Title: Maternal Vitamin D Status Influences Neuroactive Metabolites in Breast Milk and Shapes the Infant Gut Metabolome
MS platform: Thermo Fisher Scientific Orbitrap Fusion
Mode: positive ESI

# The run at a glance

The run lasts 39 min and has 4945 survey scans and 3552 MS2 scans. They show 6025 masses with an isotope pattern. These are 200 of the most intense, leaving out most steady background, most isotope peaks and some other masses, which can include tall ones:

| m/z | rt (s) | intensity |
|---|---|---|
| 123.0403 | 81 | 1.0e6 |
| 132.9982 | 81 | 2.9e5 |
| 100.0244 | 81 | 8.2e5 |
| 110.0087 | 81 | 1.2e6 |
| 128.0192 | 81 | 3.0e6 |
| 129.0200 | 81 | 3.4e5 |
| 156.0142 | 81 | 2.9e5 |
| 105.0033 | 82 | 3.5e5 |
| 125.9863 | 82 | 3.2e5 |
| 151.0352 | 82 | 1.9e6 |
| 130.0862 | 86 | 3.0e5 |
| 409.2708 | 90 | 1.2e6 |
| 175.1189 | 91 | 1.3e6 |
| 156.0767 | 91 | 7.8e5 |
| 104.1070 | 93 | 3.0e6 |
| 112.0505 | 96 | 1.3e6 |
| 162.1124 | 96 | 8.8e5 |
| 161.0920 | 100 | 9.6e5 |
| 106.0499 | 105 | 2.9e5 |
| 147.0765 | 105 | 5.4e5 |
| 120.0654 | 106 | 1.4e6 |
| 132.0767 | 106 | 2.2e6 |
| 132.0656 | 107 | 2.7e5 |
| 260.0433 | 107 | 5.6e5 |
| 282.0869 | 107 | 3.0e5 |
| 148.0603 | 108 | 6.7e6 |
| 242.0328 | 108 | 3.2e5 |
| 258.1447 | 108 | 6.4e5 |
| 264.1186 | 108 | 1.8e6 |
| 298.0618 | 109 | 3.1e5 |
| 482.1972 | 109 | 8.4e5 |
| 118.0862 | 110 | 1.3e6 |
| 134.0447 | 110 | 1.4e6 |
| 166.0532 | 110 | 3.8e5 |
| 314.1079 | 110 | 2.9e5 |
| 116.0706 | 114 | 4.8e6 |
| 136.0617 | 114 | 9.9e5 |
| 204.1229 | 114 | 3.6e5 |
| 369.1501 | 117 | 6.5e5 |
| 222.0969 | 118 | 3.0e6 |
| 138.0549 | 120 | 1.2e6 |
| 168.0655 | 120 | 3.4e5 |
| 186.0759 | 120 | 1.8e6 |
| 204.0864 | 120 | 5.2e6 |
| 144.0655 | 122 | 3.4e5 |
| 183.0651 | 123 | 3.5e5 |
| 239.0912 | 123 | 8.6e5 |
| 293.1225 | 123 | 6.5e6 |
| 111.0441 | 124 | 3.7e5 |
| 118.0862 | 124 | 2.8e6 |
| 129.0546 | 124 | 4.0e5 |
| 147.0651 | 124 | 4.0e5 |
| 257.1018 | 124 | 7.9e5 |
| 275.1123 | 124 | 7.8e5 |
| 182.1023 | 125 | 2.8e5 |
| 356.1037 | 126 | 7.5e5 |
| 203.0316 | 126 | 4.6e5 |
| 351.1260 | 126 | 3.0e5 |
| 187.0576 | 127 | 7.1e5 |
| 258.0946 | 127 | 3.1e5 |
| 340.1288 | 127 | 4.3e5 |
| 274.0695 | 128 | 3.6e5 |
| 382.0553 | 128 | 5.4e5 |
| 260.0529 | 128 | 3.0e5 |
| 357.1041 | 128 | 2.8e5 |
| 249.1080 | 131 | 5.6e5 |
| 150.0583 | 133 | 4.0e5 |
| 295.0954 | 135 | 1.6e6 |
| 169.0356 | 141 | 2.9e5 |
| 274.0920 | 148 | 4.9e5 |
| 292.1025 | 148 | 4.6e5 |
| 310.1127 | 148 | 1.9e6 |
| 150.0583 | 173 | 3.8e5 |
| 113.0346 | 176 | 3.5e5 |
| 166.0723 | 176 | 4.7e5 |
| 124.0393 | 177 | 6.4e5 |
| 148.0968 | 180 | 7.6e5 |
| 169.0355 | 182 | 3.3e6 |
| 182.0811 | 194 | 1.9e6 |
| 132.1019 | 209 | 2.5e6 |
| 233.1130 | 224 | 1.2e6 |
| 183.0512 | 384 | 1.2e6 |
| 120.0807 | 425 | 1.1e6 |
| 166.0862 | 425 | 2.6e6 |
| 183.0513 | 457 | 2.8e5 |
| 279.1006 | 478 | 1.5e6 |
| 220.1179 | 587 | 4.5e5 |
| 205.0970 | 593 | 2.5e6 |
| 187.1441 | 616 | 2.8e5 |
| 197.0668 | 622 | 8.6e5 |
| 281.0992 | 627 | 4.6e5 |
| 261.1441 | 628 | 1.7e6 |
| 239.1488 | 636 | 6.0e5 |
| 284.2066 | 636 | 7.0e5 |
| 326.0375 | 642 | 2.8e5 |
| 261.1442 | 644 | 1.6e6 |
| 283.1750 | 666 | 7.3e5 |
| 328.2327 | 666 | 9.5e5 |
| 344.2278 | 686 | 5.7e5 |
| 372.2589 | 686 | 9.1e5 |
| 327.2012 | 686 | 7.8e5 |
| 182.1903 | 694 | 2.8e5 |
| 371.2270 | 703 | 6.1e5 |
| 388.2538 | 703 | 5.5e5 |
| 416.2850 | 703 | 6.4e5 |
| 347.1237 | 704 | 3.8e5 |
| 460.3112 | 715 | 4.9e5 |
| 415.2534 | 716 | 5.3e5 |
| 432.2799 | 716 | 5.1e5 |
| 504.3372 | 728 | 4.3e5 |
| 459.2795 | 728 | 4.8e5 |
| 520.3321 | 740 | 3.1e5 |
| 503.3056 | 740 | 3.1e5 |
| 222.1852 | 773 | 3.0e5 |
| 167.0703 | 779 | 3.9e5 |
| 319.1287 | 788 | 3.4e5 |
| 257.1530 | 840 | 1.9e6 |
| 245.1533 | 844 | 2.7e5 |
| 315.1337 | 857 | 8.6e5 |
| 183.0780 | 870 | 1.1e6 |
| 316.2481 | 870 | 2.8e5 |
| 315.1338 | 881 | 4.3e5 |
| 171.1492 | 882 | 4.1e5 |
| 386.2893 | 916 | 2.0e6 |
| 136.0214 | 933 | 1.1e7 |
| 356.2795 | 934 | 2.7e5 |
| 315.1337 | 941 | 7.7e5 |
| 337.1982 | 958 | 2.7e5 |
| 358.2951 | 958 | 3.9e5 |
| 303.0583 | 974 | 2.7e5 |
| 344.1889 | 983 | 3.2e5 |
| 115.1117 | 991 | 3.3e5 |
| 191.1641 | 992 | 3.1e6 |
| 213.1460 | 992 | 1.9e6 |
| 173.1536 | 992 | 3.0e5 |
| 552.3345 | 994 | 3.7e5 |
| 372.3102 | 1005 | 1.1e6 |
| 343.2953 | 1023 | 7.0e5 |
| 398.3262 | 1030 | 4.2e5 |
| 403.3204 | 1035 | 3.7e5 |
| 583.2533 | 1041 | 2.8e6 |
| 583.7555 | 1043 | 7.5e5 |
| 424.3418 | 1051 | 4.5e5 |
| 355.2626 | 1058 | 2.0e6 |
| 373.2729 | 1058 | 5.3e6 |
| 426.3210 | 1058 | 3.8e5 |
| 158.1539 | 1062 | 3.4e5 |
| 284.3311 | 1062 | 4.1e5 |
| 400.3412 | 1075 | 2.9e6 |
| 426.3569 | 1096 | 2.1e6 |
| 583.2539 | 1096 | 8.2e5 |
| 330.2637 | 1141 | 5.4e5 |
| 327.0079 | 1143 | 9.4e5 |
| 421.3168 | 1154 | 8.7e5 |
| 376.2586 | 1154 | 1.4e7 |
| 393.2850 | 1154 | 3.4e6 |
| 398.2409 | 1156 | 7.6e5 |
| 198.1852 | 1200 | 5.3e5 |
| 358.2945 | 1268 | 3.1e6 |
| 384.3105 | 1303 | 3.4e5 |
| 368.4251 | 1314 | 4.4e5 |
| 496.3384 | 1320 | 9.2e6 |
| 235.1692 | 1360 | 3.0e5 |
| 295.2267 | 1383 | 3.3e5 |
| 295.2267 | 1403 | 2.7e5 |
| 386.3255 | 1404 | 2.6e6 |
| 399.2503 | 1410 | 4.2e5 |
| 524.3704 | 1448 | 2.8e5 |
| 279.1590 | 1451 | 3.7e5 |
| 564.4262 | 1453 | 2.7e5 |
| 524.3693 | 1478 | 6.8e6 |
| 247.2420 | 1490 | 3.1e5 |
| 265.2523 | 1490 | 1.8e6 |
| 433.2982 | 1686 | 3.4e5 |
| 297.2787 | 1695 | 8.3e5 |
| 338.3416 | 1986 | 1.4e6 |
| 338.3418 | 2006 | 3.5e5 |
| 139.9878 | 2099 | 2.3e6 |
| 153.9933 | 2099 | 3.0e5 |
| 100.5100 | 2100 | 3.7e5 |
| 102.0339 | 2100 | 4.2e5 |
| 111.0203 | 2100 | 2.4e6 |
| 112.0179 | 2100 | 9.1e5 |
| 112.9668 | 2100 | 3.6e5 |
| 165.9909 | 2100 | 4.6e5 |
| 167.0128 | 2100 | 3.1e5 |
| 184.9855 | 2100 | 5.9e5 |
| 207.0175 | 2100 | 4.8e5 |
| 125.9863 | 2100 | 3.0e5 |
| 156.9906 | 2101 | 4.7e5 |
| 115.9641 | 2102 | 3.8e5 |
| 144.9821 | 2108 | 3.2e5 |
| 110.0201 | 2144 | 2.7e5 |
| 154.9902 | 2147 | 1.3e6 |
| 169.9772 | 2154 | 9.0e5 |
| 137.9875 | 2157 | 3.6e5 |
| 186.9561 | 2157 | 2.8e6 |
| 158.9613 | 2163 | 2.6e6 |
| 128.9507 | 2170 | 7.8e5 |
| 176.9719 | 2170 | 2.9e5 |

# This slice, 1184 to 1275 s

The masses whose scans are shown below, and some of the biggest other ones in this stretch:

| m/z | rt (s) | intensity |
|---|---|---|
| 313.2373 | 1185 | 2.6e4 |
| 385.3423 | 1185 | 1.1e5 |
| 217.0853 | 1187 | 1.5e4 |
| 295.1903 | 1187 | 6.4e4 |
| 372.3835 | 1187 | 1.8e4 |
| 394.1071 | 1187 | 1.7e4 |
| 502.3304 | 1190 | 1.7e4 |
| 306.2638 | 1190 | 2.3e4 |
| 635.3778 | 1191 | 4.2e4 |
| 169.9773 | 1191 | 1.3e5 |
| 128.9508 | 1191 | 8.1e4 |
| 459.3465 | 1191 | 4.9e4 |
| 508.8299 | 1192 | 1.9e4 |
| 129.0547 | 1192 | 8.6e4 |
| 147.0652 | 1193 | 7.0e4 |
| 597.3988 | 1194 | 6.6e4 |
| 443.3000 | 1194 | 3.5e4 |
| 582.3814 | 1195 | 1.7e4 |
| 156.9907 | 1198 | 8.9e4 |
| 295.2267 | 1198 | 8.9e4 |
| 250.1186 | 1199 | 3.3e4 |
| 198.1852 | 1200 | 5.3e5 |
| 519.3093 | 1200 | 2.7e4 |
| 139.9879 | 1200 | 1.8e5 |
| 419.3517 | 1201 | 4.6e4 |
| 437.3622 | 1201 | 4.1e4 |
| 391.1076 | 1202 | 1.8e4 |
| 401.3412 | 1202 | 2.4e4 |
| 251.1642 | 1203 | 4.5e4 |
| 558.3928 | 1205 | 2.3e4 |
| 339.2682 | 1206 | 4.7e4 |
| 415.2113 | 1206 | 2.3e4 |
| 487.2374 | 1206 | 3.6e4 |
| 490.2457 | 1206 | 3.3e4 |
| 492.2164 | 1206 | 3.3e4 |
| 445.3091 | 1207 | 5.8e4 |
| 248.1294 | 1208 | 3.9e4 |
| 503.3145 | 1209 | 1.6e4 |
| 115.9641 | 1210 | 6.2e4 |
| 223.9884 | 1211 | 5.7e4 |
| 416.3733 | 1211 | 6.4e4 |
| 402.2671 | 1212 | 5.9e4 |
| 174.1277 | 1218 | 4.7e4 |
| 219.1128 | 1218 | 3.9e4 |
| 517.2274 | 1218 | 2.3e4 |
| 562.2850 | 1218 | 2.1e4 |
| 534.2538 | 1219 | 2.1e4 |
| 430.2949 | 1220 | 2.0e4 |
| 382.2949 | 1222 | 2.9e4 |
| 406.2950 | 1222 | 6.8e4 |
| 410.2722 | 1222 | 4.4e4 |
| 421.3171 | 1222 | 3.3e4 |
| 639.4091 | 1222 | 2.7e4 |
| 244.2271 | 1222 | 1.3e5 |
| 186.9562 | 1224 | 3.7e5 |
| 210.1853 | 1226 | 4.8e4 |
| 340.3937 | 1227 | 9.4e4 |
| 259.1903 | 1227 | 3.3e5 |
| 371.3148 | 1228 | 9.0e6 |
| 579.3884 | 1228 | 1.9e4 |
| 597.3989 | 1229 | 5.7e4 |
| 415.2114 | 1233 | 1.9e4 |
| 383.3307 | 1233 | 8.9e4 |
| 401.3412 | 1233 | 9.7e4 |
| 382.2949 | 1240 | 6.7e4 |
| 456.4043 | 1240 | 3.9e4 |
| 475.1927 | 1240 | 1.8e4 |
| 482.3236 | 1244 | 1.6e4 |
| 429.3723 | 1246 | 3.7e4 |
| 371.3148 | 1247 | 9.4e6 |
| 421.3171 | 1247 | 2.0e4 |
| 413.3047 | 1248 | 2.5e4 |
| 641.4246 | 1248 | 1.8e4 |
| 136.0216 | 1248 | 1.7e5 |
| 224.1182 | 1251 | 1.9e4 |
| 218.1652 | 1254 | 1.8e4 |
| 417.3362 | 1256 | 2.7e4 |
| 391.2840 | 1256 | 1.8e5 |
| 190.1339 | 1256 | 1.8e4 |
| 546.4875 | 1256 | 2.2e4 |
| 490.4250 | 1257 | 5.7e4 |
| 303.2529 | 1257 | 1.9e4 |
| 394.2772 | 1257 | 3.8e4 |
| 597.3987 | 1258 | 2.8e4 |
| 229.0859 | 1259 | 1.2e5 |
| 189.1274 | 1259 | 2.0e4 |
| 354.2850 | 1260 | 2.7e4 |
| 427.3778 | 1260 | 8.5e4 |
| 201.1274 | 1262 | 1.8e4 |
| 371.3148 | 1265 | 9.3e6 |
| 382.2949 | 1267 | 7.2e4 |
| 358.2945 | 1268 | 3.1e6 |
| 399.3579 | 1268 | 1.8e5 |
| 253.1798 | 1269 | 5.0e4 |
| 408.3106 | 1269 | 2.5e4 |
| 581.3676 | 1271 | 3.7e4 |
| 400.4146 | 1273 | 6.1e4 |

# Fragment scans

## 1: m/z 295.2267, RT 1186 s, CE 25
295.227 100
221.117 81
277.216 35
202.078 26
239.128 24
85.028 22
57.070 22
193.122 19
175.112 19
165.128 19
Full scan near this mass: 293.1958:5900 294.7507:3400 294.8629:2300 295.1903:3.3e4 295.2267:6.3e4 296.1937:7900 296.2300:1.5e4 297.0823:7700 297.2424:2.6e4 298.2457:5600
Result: Tentative composition C18H31O3+.

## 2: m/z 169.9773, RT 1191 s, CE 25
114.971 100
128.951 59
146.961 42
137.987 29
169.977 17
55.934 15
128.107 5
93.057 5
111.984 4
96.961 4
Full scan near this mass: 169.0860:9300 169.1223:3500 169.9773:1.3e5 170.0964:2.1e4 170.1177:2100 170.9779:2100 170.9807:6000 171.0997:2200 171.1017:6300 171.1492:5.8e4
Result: Reads as inorganic or metal-containing ion. Estimated probability 0.80.

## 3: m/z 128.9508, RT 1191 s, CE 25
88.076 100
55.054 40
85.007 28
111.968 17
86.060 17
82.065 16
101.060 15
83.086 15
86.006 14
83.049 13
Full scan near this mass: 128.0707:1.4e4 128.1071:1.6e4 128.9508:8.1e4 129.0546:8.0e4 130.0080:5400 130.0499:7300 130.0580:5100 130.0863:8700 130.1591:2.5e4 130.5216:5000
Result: Unknown. The spectrum may be mixed.

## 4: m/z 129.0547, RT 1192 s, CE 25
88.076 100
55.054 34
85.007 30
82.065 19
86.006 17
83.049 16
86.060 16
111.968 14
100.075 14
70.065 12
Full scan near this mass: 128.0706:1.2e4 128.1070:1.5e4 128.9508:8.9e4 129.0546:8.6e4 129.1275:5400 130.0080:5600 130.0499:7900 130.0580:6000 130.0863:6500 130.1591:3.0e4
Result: Precursor loses C2H2O3 to 55.054. By mass alone: 83.049 C5H7O+, 55.054 C4H7+. The spectrum may be mixed.

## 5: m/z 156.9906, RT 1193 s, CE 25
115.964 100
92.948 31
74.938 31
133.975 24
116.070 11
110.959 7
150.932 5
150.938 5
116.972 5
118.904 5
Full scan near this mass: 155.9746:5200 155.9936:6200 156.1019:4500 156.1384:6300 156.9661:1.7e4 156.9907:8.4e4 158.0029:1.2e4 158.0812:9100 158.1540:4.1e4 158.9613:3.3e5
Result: Reads as inorganic or metal-containing ion. Estimated probability 0.80.

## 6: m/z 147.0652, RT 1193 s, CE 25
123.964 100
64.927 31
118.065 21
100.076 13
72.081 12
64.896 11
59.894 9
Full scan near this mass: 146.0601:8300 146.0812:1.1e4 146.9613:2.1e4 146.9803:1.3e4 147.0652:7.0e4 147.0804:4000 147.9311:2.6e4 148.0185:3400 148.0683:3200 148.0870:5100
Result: Tentative composition C6H11O4+. This ion alone may not settle the call. Much of the strong signal is not assigned to this ion.

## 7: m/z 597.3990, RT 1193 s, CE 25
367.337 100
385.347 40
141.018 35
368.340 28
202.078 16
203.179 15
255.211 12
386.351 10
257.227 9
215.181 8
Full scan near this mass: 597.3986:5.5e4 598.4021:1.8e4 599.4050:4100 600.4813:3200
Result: C33H57O9+; most likely C33H56O9 as [M+H]+. No structure assigned. Estimated probability 0.91. Class: Steroids and steroid derivatives.
Peak assignments:
- 385.347 = C27H45O+
- 367.337 = C27H43+
- 257.227 = C19H29+
- 255.211 = C19H27+
- 203.179 = C15H23+
- 141.018 = C6H5O4+

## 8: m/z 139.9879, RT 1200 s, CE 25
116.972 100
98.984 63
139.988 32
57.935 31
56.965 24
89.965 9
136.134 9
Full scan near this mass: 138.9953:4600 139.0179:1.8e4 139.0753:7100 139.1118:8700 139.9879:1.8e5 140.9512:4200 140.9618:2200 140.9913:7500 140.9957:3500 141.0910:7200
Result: Reads as inorganic or metal-containing ion. Estimated probability 0.80.

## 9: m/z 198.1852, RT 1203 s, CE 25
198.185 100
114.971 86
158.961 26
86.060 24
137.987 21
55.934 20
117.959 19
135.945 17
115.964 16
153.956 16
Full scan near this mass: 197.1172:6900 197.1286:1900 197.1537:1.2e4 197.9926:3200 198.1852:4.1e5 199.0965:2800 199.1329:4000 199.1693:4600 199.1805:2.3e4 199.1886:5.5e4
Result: Tentative composition C12H24NO+. This scan alone may not settle the call. Much of the strong signal is not assigned to this ion.

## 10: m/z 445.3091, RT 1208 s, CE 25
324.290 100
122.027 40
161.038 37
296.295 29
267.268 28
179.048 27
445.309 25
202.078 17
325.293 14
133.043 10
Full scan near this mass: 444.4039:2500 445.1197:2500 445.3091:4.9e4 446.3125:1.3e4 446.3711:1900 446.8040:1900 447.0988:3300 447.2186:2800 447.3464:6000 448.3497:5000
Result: Tentative composition C23H45N2O4S+. Estimated probability 0.76. Class: Carboxylic acids and derivatives.
Peak assignments:
- 445.309 = C23H45N2O4S+ precursor
- 324.290 = C20H38NO2+
- 296.295 = C19H38NO+
- 267.268 = C18H35O+
- 133.043 = C4H9N2OS+
- 122.027 = C3H8NO2S+
Ranked candidates for C23H44N2O4S [M+H]+:
- CCCCCCCCCCCCCCC(=O)NC(C(=O)NC(CS)C(=O)O)C(C)C (in silico): 0.05
- CC(C)CCCCCCCCCCCC(=O)NC(C(=O)NC(CS)C(=O)O)C(C)C (in silico): 0.04
- CC(C)CCCCCCCCCCC(=O)NC(CC(C)C)C(=O)NC(CS)C(=O)O (in silico): 0.03
- none of these: 0.88

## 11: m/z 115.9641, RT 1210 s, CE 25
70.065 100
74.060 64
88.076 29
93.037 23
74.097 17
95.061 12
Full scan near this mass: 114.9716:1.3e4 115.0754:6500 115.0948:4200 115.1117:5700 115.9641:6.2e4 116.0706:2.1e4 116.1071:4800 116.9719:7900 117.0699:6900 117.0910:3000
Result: No confident match or formula.

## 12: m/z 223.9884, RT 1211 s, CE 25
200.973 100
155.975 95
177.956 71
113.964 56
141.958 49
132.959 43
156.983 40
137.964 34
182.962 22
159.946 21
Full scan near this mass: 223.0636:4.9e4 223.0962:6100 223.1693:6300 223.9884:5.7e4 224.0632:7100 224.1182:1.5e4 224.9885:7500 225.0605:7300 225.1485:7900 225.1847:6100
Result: Reads as inorganic or metal-containing ion. Estimated probability 0.80.

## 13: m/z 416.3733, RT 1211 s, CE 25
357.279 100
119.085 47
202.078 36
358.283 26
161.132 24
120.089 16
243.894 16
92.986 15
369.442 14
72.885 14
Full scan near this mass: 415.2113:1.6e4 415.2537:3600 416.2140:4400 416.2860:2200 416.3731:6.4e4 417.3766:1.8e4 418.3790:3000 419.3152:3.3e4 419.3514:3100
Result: Tentative composition C24H50NO4+. This scan alone may not settle the call. Much of the strong signal is not assigned to this ion.

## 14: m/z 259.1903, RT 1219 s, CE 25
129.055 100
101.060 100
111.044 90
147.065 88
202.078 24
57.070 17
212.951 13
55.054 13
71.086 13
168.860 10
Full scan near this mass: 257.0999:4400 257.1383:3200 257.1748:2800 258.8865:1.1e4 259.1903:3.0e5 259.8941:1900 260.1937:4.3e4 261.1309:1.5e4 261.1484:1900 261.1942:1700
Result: [M+H]+ of C14H26O4; probably Mono(2-ethylhexyl) adipate, CCCCC(CC)COC(=O)CCCCC(=O)O or a near isomer. Estimated probability 0.82. Class: Fatty Acyls.
Peak assignments:
- 147.065 = C6H11O4+
- 129.055 = C6H9O3+
- 111.044 = C6H7O2+
- 101.060 = C5H9O2+
- 71.086 = C5H11+
- 57.070 = C4H9+
- 55.054 = C4H7+
Ranked candidates for C14H26O4 [M+H]+:
- Mono(2-ethylhexyl) adipate, CCCCC(CC)COC(=O)CCCCC(=O)O: 0.20
- Diisobutyl adipate, CC(C)COC(=O)CCCCC(=O)OCC(C)C: 0.04
- none of these: 0.76

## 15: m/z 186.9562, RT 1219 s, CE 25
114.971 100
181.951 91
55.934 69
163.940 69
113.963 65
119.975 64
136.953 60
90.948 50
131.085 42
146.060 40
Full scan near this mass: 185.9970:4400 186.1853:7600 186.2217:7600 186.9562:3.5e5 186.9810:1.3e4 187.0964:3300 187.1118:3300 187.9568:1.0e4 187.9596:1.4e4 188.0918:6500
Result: Reads as inorganic or metal-containing ion. Estimated probability 0.80.

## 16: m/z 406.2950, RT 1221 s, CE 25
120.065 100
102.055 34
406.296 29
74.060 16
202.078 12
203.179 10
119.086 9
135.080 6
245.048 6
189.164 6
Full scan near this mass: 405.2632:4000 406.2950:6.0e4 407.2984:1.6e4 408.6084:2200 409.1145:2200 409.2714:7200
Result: The ion is C24H40NO4+. Estimated probability 0.99.
Peak assignments:
- 406.296 = C24H40NO4+ precursor
- 203.179 = C15H23+
- 189.164 = C14H21+
- 135.080 = C9H11O+
- 120.065 = C4H10NO3+
- 119.086 = C9H11+
- 102.055 = C4H8NO2+
- 74.060 = C3H8NO+

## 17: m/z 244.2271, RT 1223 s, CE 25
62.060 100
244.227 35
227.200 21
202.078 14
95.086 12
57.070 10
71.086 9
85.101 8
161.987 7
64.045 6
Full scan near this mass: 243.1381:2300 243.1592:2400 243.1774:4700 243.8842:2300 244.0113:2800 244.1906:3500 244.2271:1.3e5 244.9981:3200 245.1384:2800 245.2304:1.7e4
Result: NAE 12:0, C14H29NO2, [M+H]+; N-acylethanolamine by its class-specific fragments.
Peak assignments:
- 244.227 = C14H30NO2+ precursor
- 227.200 = C14H27O2+
- 95.086 = C7H11+
- 85.101 = C6H13+
- 71.086 = C5H11+
- 62.060 = C2H8NO+
- 57.070 = C4H9+

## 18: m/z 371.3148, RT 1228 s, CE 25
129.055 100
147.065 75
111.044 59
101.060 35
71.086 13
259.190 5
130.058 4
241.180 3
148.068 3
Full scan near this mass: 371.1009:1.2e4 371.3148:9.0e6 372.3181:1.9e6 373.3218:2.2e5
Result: [M+H]+, C22H42O4, C(OC(=O)CCCCC(=O)OCC(CC)CCCC)C(CC)CCCC, Di(2-ethylhexyl) adipate [level 2] A positional isomer or stereoisomer could give the same spectrum. Class: Fatty Acyls.
Peak assignments:
- 259.190 = C14H27O4+
- 241.180 = C14H25O3+
- 147.065 = C6H11O4+
- 129.055 = C6H9O3+
- 111.044 = C6H7O2+
- 101.060 = C5H9O2+
- 71.086 = C5H11+

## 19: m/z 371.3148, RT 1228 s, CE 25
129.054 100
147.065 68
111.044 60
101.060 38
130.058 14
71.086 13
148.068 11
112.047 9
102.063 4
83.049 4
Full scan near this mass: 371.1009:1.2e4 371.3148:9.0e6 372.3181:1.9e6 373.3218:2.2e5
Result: Neutral formula C22H42O4 ([M+H]+); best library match Di(2-ethylhexyl) adipate, SMILES CCCCC(CC)COC(=O)CCCCC(=O)OCC(CC)CCCC. Compound class: Fatty Acyls.
Peak assignments:
- 147.065 = C6H11O4+
- 129.054 = C6H9O3+
- 111.044 = C6H7O2+
- 101.060 = C5H9O2+
- 83.049 = C5H7O+
- 71.086 = C5H11+

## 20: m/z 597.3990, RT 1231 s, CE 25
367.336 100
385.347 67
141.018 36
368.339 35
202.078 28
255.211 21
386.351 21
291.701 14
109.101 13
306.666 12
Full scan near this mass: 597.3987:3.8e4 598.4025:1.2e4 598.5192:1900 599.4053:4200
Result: C33H57O9+; most likely C33H56O9 as [M+H]+. No structure assigned. Estimated probability 0.91. Class: Steroids and steroid derivatives.
Peak assignments:
- 385.347 = C27H45O+
- 367.336 = C27H43+
- 255.211 = C19H27+
- 141.018 = C6H5O4+
- 109.101 = C8H13+

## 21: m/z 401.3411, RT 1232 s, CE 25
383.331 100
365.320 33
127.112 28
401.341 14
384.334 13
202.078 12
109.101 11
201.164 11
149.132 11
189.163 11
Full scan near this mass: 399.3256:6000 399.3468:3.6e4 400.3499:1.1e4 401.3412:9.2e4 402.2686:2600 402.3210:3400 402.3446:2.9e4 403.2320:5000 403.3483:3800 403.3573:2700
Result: The ion is C27H45O2+. Estimated probability 0.99. Class: Steroids and steroid derivatives.
Peak assignments:
- 401.341 = C27H45O2+ precursor
- 383.331 = C27H43O+
- 365.320 = C27H41+
- 201.164 = C15H21+
- 189.163 = C14H21+
- 149.132 = C11H17+
- 127.112 = C8H15O+
- 109.101 = C8H13+

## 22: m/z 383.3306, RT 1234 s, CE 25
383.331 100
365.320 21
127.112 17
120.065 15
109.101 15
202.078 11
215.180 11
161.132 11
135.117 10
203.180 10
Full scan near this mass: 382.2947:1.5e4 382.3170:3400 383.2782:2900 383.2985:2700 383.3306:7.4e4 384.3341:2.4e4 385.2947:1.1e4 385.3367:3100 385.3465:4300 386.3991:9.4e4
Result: Appears at about the same time as scan 21, which has this ion among its fragments, so it may be a piece formed before the scan. Without that clue: The ion is C27H43O+. Estimated probability 1.00. Class: Steroids and steroid derivatives.
Peak assignments:
- 383.331 = C27H43O+ precursor
- 365.320 = C27H41+
- 215.180 = C16H23+
- 203.180 = C15H23+
- 161.132 = C12H17+
- 135.117 = C10H15+
- 127.112 = C8H15O+
- 109.101 = C8H13+
Ranked candidates for C27H44O2 [M+H-H2O]+:
- 24-oxocholesterol (LMST01010133), CC(C)C(=O)CCC(C)C1CCC2C3CC=C4CC(O)CCC4(C)C3CCC12C: 0.12
- none of these: 0.88

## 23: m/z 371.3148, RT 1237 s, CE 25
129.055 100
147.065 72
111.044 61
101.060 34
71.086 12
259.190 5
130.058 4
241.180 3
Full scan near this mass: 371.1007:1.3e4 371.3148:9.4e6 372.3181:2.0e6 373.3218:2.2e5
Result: [M+H]+, C22H42O4, C(CC)(CCCC)COC(=O)CCCCC(=O)OCC(CC)CCCC, Di(2-ethylhexyl) adipate [level 2]. (Lipids and lipid-like molecules / Fatty Acyls).
Peak assignments:
- 259.190 = C14H27O4+
- 241.180 = C14H25O3+
- 147.065 = C6H11O4+
- 129.055 = C6H9O3+
- 111.044 = C6H7O2+
- 101.060 = C5H9O2+
- 71.086 = C5H11+

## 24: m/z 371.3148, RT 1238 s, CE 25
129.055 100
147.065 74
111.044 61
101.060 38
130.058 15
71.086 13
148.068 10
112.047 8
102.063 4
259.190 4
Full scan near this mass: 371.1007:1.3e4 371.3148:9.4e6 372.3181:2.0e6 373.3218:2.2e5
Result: C22H42O4, seen as [M+H]+. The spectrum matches Di(2-ethylhexyl) adipate, CCCCC(CC)COC(=O)CCCCC(=O)OCC(CC)CCCC (MSI level 2). Belongs to Lipids and lipid-like molecules > Fatty Acyls.
Peak assignments:
- 259.190 = C14H27O4+
- 147.065 = C6H11O4+
- 129.055 = C6H9O3+
- 111.044 = C6H7O2+
- 101.060 = C5H9O2+
- 71.086 = C5H11+

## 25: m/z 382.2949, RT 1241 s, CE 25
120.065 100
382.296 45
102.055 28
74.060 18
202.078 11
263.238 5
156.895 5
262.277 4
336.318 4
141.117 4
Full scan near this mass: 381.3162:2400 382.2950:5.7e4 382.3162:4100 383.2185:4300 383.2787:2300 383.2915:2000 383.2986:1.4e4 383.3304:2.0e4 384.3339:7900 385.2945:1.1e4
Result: The ion is C22H40NO4+. Estimated probability 1.00.
Peak assignments:
- 382.296 = C22H40NO4+ precursor
- 263.238 = C18H31O+
- 120.065 = C4H10NO3+
- 102.055 = C4H8NO2+
- 74.060 = C3H8NO+

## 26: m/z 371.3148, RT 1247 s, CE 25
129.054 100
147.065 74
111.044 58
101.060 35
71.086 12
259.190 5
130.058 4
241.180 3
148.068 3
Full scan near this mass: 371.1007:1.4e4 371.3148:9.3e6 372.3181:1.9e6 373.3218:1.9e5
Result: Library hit: Di(2-ethylhexyl) adipate; C22H42O4; [M+H]+; CCCCC(CC)COC(=O)CCCCC(=O)OCC(CC)CCCC. Compound class: Lipids and lipid-like molecules > Fatty Acyls.
Peak assignments:
- 259.190 = C14H27O4+
- 241.180 = C14H25O3+
- 147.065 = C6H11O4+
- 129.054 = C6H9O3+
- 111.044 = C6H7O2+
- 101.060 = C5H9O2+
- 71.086 = C5H11+

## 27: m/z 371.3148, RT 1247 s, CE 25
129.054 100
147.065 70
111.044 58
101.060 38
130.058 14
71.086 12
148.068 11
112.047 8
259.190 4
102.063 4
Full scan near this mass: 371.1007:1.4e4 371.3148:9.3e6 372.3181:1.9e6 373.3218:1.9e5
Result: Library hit: Di(2-ethylhexyl) adipate; C22H42O4; [M+H]+; CCCCC(CC)COC(=O)CCCCC(=O)OCC(CC)CCCC. Belongs to Fatty Acyls.
Peak assignments:
- 259.190 = C14H27O4+
- 147.065 = C6H11O4+
- 129.054 = C6H9O3+
- 111.044 = C6H7O2+
- 101.060 = C5H9O2+
- 71.086 = C5H11+

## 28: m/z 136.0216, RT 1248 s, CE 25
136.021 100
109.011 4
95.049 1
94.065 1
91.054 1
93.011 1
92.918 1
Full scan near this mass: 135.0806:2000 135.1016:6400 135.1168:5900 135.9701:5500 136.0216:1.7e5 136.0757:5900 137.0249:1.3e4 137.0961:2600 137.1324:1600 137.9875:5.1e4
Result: The ion is C7H6NS+. Estimated probability 0.97. Class: Benzothiazoles.
Peak assignments:
- 136.021 = C7H6NS+ precursor
- 109.011 = C6H5S+

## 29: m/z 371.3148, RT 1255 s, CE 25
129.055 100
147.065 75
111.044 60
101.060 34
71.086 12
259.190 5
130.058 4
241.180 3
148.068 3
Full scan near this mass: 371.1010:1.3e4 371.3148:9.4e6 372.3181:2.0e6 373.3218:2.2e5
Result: [M+H]+, C22H42O4, CCCCC(CC)COC(=O)CCCCC(=O)OCC(CC)CCCC, Di(2-ethylhexyl) adipate [level 2]. Belongs to Fatty Acyls.
Peak assignments:
- 259.190 = C14H27O4+
- 241.180 = C14H25O3+
- 147.065 = C6H11O4+
- 129.055 = C6H9O3+
- 111.044 = C6H7O2+
- 101.060 = C5H9O2+
- 71.086 = C5H11+

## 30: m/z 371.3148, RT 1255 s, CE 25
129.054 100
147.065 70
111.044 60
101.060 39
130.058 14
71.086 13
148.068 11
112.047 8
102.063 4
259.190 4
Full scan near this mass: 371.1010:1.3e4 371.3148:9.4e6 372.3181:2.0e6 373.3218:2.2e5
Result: Putatively Di(2-ethylhexyl) adipate (C22H42O4, [M+H]+): CCCCC(CC)COC(=O)CCCCC(=O)OCC(CC)CCCC. Belongs to Lipids and lipid-like molecules / Fatty Acyls.
Peak assignments:
- 259.190 = C14H27O4+
- 147.065 = C6H11O4+
- 129.054 = C6H9O3+
- 111.044 = C6H7O2+
- 101.060 = C5H9O2+
- 71.086 = C5H11+

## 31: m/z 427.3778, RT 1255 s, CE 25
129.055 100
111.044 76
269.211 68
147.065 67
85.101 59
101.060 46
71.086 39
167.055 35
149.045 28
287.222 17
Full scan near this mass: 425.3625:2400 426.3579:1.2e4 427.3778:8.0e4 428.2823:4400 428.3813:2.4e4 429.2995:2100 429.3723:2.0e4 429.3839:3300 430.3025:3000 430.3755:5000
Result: C26H51O4+; most likely C26H50O4 as [M+H]+. No structure assigned. Estimated probability 0.99. Class: Fatty Acyls.
Peak assignments:
- 287.222 = C16H31O4+
- 269.211 = C16H29O3+
- 147.065 = C6H11O4+
- 129.055 = C6H9O3+
- 111.044 = C6H7O2+
- 101.060 = C5H9O2+
- 85.101 = C6H13+
- 71.086 = C5H11+
Ranked candidates for C26H50O4 [M+H]+:
- bis(8-methylnonyl) hexanedioate, CC(C)CCCCCCCOC(=O)CCCCC(=O)OCCCCCCCC(C)C: 0.21
- didecyl hexanedioate, CCCCCCCCCCOC(=O)CCCCC(=O)OCCCCCCCCCC: 0.05
- CC(C)CCCC(C)CCOC(=O)CCCCC(=O)OCCC(C)CCCC(C)C (in silico): 0.04
- bis(5-methyl-2-propan-2-ylhexyl) hexanedioate, CC(C)CCC(COC(=O)CCCCC(=O)OCC(CCC(C)C)C(C)C)C(C)C: 0.04
- bis(2-ethyloctyl) hexanedioate, CCCCCCC(CC)COC(=O)CCCCC(=O)OCC(CC)CCCCCC: 0.04
- none of these: 0.62

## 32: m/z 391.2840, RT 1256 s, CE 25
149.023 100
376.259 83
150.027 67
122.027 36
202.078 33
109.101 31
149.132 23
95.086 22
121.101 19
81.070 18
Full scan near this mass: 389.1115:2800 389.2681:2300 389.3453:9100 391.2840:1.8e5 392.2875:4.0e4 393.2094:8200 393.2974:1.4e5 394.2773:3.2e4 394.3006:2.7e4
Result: Tentative composition C24H39O4+. Estimated probability 0.90.
Peak assignments:
- 376.259 = C23H36O4+•
- 149.132 = C11H17+
- 149.023 = C8H5O3+
- 121.101 = C9H13+
- 109.101 = C8H13+
- 95.086 = C7H11+
- 81.070 = C6H9+

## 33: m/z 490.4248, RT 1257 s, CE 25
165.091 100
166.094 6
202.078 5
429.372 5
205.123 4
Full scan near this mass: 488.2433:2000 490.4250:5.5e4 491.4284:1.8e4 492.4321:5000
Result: The ion is C31H56NO3+. Estimated probability 0.96. Class: Prenol lipids.
Peak assignments:
- 429.372 = C29H49O2+
- 165.091 = C10H13O2+

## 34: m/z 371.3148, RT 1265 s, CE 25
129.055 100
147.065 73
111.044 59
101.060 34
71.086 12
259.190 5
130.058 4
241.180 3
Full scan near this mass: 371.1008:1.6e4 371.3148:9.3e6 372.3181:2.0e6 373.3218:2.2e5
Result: C22H42O4, seen as [M+H]+. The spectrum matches Di(2-ethylhexyl) adipate, CCCCC(CC)COC(=O)CCCCC(=O)OCC(CC)CCCC (MSI level 2). Compound class: Lipids and lipid-like molecules > Fatty Acyls.
Peak assignments:
- 259.190 = C14H27O4+
- 241.180 = C14H25O3+
- 147.065 = C6H11O4+
- 129.055 = C6H9O3+
- 111.044 = C6H7O2+
- 101.060 = C5H9O2+
- 71.086 = C5H11+

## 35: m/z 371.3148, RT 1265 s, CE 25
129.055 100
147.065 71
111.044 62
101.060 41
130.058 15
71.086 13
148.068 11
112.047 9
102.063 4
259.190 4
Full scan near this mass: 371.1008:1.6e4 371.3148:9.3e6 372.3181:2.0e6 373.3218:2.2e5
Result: Di(2-ethylhexyl) adipate, C22H42O4, [M+H]+, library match (level 2). SMILES CCCCC(CC)COC(=O)CCCCC(=O)OCC(CC)CCCC. Belongs to Lipids and lipid-like molecules > Fatty Acyls.
Peak assignments:
- 259.190 = C14H27O4+
- 147.065 = C6H11O4+
- 129.055 = C6H9O3+
- 111.044 = C6H7O2+
- 101.060 = C5H9O2+
- 71.086 = C5H11+

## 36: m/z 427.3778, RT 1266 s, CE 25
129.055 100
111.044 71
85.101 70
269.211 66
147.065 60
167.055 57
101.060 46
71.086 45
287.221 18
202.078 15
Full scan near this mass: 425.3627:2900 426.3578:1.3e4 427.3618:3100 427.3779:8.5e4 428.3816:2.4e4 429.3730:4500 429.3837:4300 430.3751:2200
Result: C26H51O4+; most likely C26H50O4 as [M+H]+. No structure assigned. Estimated probability 0.99. Class: Fatty Acyls.
Peak assignments:
- 287.221 = C16H31O4+
- 269.211 = C16H29O3+
- 147.065 = C6H11O4+
- 129.055 = C6H9O3+
- 111.044 = C6H7O2+
- 101.060 = C5H9O2+
- 85.101 = C6H13+
- 71.086 = C5H11+
Ranked candidates for C26H50O4 [M+H]+:
- bis(8-methylnonyl) hexanedioate, CC(C)CCCCCCCOC(=O)CCCCC(=O)OCCCCCCCC(C)C: 0.21
- didecyl hexanedioate, CCCCCCCCCCOC(=O)CCCCC(=O)OCCCCCCCCCC: 0.05
- CC(C)CCCC(C)CCOC(=O)CCCCC(=O)OCCC(C)CCCC(C)C (in silico): 0.04
- bis(5-methyl-2-propan-2-ylhexyl) hexanedioate, CC(C)CCC(COC(=O)CCCCC(=O)OCC(CCC(C)C)C(C)C)C(C)C: 0.04
- bis(2-ethyloctyl) hexanedioate, CCCCCCC(CC)COC(=O)CCCCC(=O)OCC(CC)CCCCCC: 0.04
- none of these: 0.62

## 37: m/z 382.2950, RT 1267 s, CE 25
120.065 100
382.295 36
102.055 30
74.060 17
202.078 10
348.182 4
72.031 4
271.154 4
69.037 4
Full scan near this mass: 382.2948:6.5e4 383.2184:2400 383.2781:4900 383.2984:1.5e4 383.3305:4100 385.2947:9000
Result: The ion is C22H40NO4+. Estimated probability 1.00.
Peak assignments:
- 382.295 = C22H40NO4+ precursor
- 120.065 = C4H10NO3+
- 102.055 = C4H8NO2+
- 74.060 = C3H8NO+

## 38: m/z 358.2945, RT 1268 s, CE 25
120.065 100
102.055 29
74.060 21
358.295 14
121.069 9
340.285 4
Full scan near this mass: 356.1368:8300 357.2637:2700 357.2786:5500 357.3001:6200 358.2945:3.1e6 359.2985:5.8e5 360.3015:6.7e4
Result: Level 2: Thr-C16:0 | C20H39NO4 | [M+H]+ | CCCCCCCCCCCCCCCC(=O)NC(C(=O)O)C(C)O Chain isomers are possible.
Peak assignments:
- 358.295 = C20H40NO4+ precursor
- 340.285 = C20H38NO3+
- 120.065 = C4H10NO3+
- 102.055 = C4H8NO2+
- 74.060 = C3H8NO+

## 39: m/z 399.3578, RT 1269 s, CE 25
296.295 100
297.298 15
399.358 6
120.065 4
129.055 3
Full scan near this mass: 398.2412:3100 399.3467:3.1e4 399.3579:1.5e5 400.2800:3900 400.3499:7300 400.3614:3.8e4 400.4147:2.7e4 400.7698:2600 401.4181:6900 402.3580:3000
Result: [M+H]+ of C23H46N2O3; probably pendecamaine, CCCCCCCCCCCCCCCC(=O)NCCC[N+](C)(C)CC(=O)[O-] or a near isomer. Estimated probability 0.82. Class: Carboxylic acids and derivatives.
Peak assignments:
- 399.358 = C23H47N2O3+ precursor
- 296.295 = C19H38NO+

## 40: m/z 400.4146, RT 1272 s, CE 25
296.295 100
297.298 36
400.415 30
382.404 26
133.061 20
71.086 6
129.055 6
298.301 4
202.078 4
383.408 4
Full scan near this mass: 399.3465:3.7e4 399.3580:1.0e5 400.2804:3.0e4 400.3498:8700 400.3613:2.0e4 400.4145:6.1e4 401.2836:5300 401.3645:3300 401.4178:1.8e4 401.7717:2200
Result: Precursor loses H2O to 382.404. By mass alone: 129.055 C6H9O3+, 71.086 C5H11+.

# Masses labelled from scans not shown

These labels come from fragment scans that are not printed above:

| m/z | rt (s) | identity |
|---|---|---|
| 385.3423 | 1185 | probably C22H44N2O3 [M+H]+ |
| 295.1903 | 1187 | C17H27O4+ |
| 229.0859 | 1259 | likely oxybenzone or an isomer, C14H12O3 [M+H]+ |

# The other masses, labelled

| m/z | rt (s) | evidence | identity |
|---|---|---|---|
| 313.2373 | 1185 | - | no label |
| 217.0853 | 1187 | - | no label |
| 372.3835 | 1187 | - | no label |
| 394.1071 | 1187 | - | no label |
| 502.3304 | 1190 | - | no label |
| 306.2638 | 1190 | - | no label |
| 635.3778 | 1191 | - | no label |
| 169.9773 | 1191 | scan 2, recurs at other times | probably an inorganic or metal-containing ion (perhaps background, or a peak's tail) |
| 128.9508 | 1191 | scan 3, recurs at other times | no label (perhaps background, or a peak's tail) |
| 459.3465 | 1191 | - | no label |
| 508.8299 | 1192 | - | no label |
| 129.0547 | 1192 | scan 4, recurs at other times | no label (perhaps background, or a peak's tail) |
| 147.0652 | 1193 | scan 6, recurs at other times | tentatively C6H11O4+ (the spectrum may be mixed) (perhaps background, or a peak's tail) |
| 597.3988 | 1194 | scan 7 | probably C33H56O9 [M+H]+ |
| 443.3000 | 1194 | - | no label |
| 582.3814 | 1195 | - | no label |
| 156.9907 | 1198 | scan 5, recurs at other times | probably an inorganic or metal-containing ion (perhaps background, or a peak's tail) |
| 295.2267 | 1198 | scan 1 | tentatively C18H31O3+ |
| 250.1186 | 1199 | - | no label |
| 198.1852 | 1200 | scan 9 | tentatively C12H24NO+ (the spectrum may be mixed) |
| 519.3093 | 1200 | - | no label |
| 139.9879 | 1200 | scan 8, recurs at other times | probably an inorganic or metal-containing ion (perhaps background, or a peak's tail) |
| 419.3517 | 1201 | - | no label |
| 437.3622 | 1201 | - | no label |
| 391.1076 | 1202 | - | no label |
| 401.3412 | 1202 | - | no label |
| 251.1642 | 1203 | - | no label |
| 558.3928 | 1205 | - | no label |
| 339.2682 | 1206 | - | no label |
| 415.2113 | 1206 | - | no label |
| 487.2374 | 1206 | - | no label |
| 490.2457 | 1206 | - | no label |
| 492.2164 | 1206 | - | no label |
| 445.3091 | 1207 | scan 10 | tentatively C23H45N2O4S+ |
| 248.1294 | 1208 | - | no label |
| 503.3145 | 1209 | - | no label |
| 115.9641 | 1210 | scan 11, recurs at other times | no label (perhaps background, or a peak's tail) |
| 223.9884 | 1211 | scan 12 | probably an inorganic or metal-containing ion |
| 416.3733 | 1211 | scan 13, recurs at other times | tentatively C24H50NO4+ (the spectrum may be mixed) (perhaps background, or a peak's tail) |
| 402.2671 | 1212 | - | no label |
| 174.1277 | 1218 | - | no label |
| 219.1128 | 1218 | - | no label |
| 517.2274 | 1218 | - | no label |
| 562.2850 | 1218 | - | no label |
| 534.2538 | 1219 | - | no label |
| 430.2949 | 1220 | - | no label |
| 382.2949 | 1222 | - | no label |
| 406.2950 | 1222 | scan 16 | C24H40NO4+ |
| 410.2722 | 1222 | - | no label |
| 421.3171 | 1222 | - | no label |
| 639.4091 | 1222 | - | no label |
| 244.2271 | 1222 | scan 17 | NAE 12:0, C14H29NO2 [M+H]+ |
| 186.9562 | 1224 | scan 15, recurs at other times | probably an inorganic or metal-containing ion (perhaps background, or a peak's tail) |
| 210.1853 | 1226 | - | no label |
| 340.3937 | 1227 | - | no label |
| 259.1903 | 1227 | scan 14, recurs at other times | likely Mono(2-ethylhexyl) adipate or an isomer, C14H26O4 [M+H]+, usually a lab contaminant (perhaps background, or a peak's tail) |
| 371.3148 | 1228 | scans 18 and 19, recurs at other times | putatively Di(2-ethylhexyl) adipate, C22H42O4 [M+H]+, usually a lab contaminant (perhaps background, or a peak's tail) |
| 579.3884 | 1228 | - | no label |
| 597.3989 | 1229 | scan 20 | probably C33H56O9 [M+H]+ |
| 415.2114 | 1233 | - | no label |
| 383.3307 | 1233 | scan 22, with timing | C27H43O+, probably an in-source fragment of the molecule that gives 401.3412 (C27H45O2+) |
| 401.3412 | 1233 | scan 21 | C27H45O2+ |
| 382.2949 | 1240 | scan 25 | C22H40NO4+ |
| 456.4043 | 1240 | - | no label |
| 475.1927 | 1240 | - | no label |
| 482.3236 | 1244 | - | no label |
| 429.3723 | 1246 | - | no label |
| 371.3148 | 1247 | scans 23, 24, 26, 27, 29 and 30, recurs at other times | putatively Di(2-ethylhexyl) adipate, C22H42O4 [M+H]+, usually a lab contaminant (perhaps background, or a peak's tail) |
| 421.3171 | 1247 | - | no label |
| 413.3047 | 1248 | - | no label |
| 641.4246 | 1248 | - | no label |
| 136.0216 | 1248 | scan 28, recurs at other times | C7H6NS+ (perhaps background, or a peak's tail) |
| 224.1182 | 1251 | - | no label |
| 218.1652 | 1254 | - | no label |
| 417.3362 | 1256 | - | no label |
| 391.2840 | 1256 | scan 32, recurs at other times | tentatively C24H39O4+ (perhaps background, or a peak's tail) |
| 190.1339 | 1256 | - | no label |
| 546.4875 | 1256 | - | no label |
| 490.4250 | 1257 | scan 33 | C31H56NO3+ |
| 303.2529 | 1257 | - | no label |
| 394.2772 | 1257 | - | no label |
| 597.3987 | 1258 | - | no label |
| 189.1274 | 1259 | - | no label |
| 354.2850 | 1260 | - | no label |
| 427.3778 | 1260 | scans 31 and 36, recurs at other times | probably C26H50O4 [M+H]+ (perhaps background, or a peak's tail) |
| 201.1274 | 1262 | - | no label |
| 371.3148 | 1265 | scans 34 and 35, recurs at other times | putatively Di(2-ethylhexyl) adipate, C22H42O4 [M+H]+, usually a lab contaminant (perhaps background, or a peak's tail) |
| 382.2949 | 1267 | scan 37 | C22H40NO4+ |
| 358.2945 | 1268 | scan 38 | putatively Thr-C16:0 or an isomer, C20H39NO4 [M+H]+ |
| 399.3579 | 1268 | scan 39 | likely pendecamaine or an isomer, C23H46N2O3 [M+H]+, usually a lab contaminant |
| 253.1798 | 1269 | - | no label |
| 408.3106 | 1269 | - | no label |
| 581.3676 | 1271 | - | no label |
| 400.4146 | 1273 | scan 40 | no label |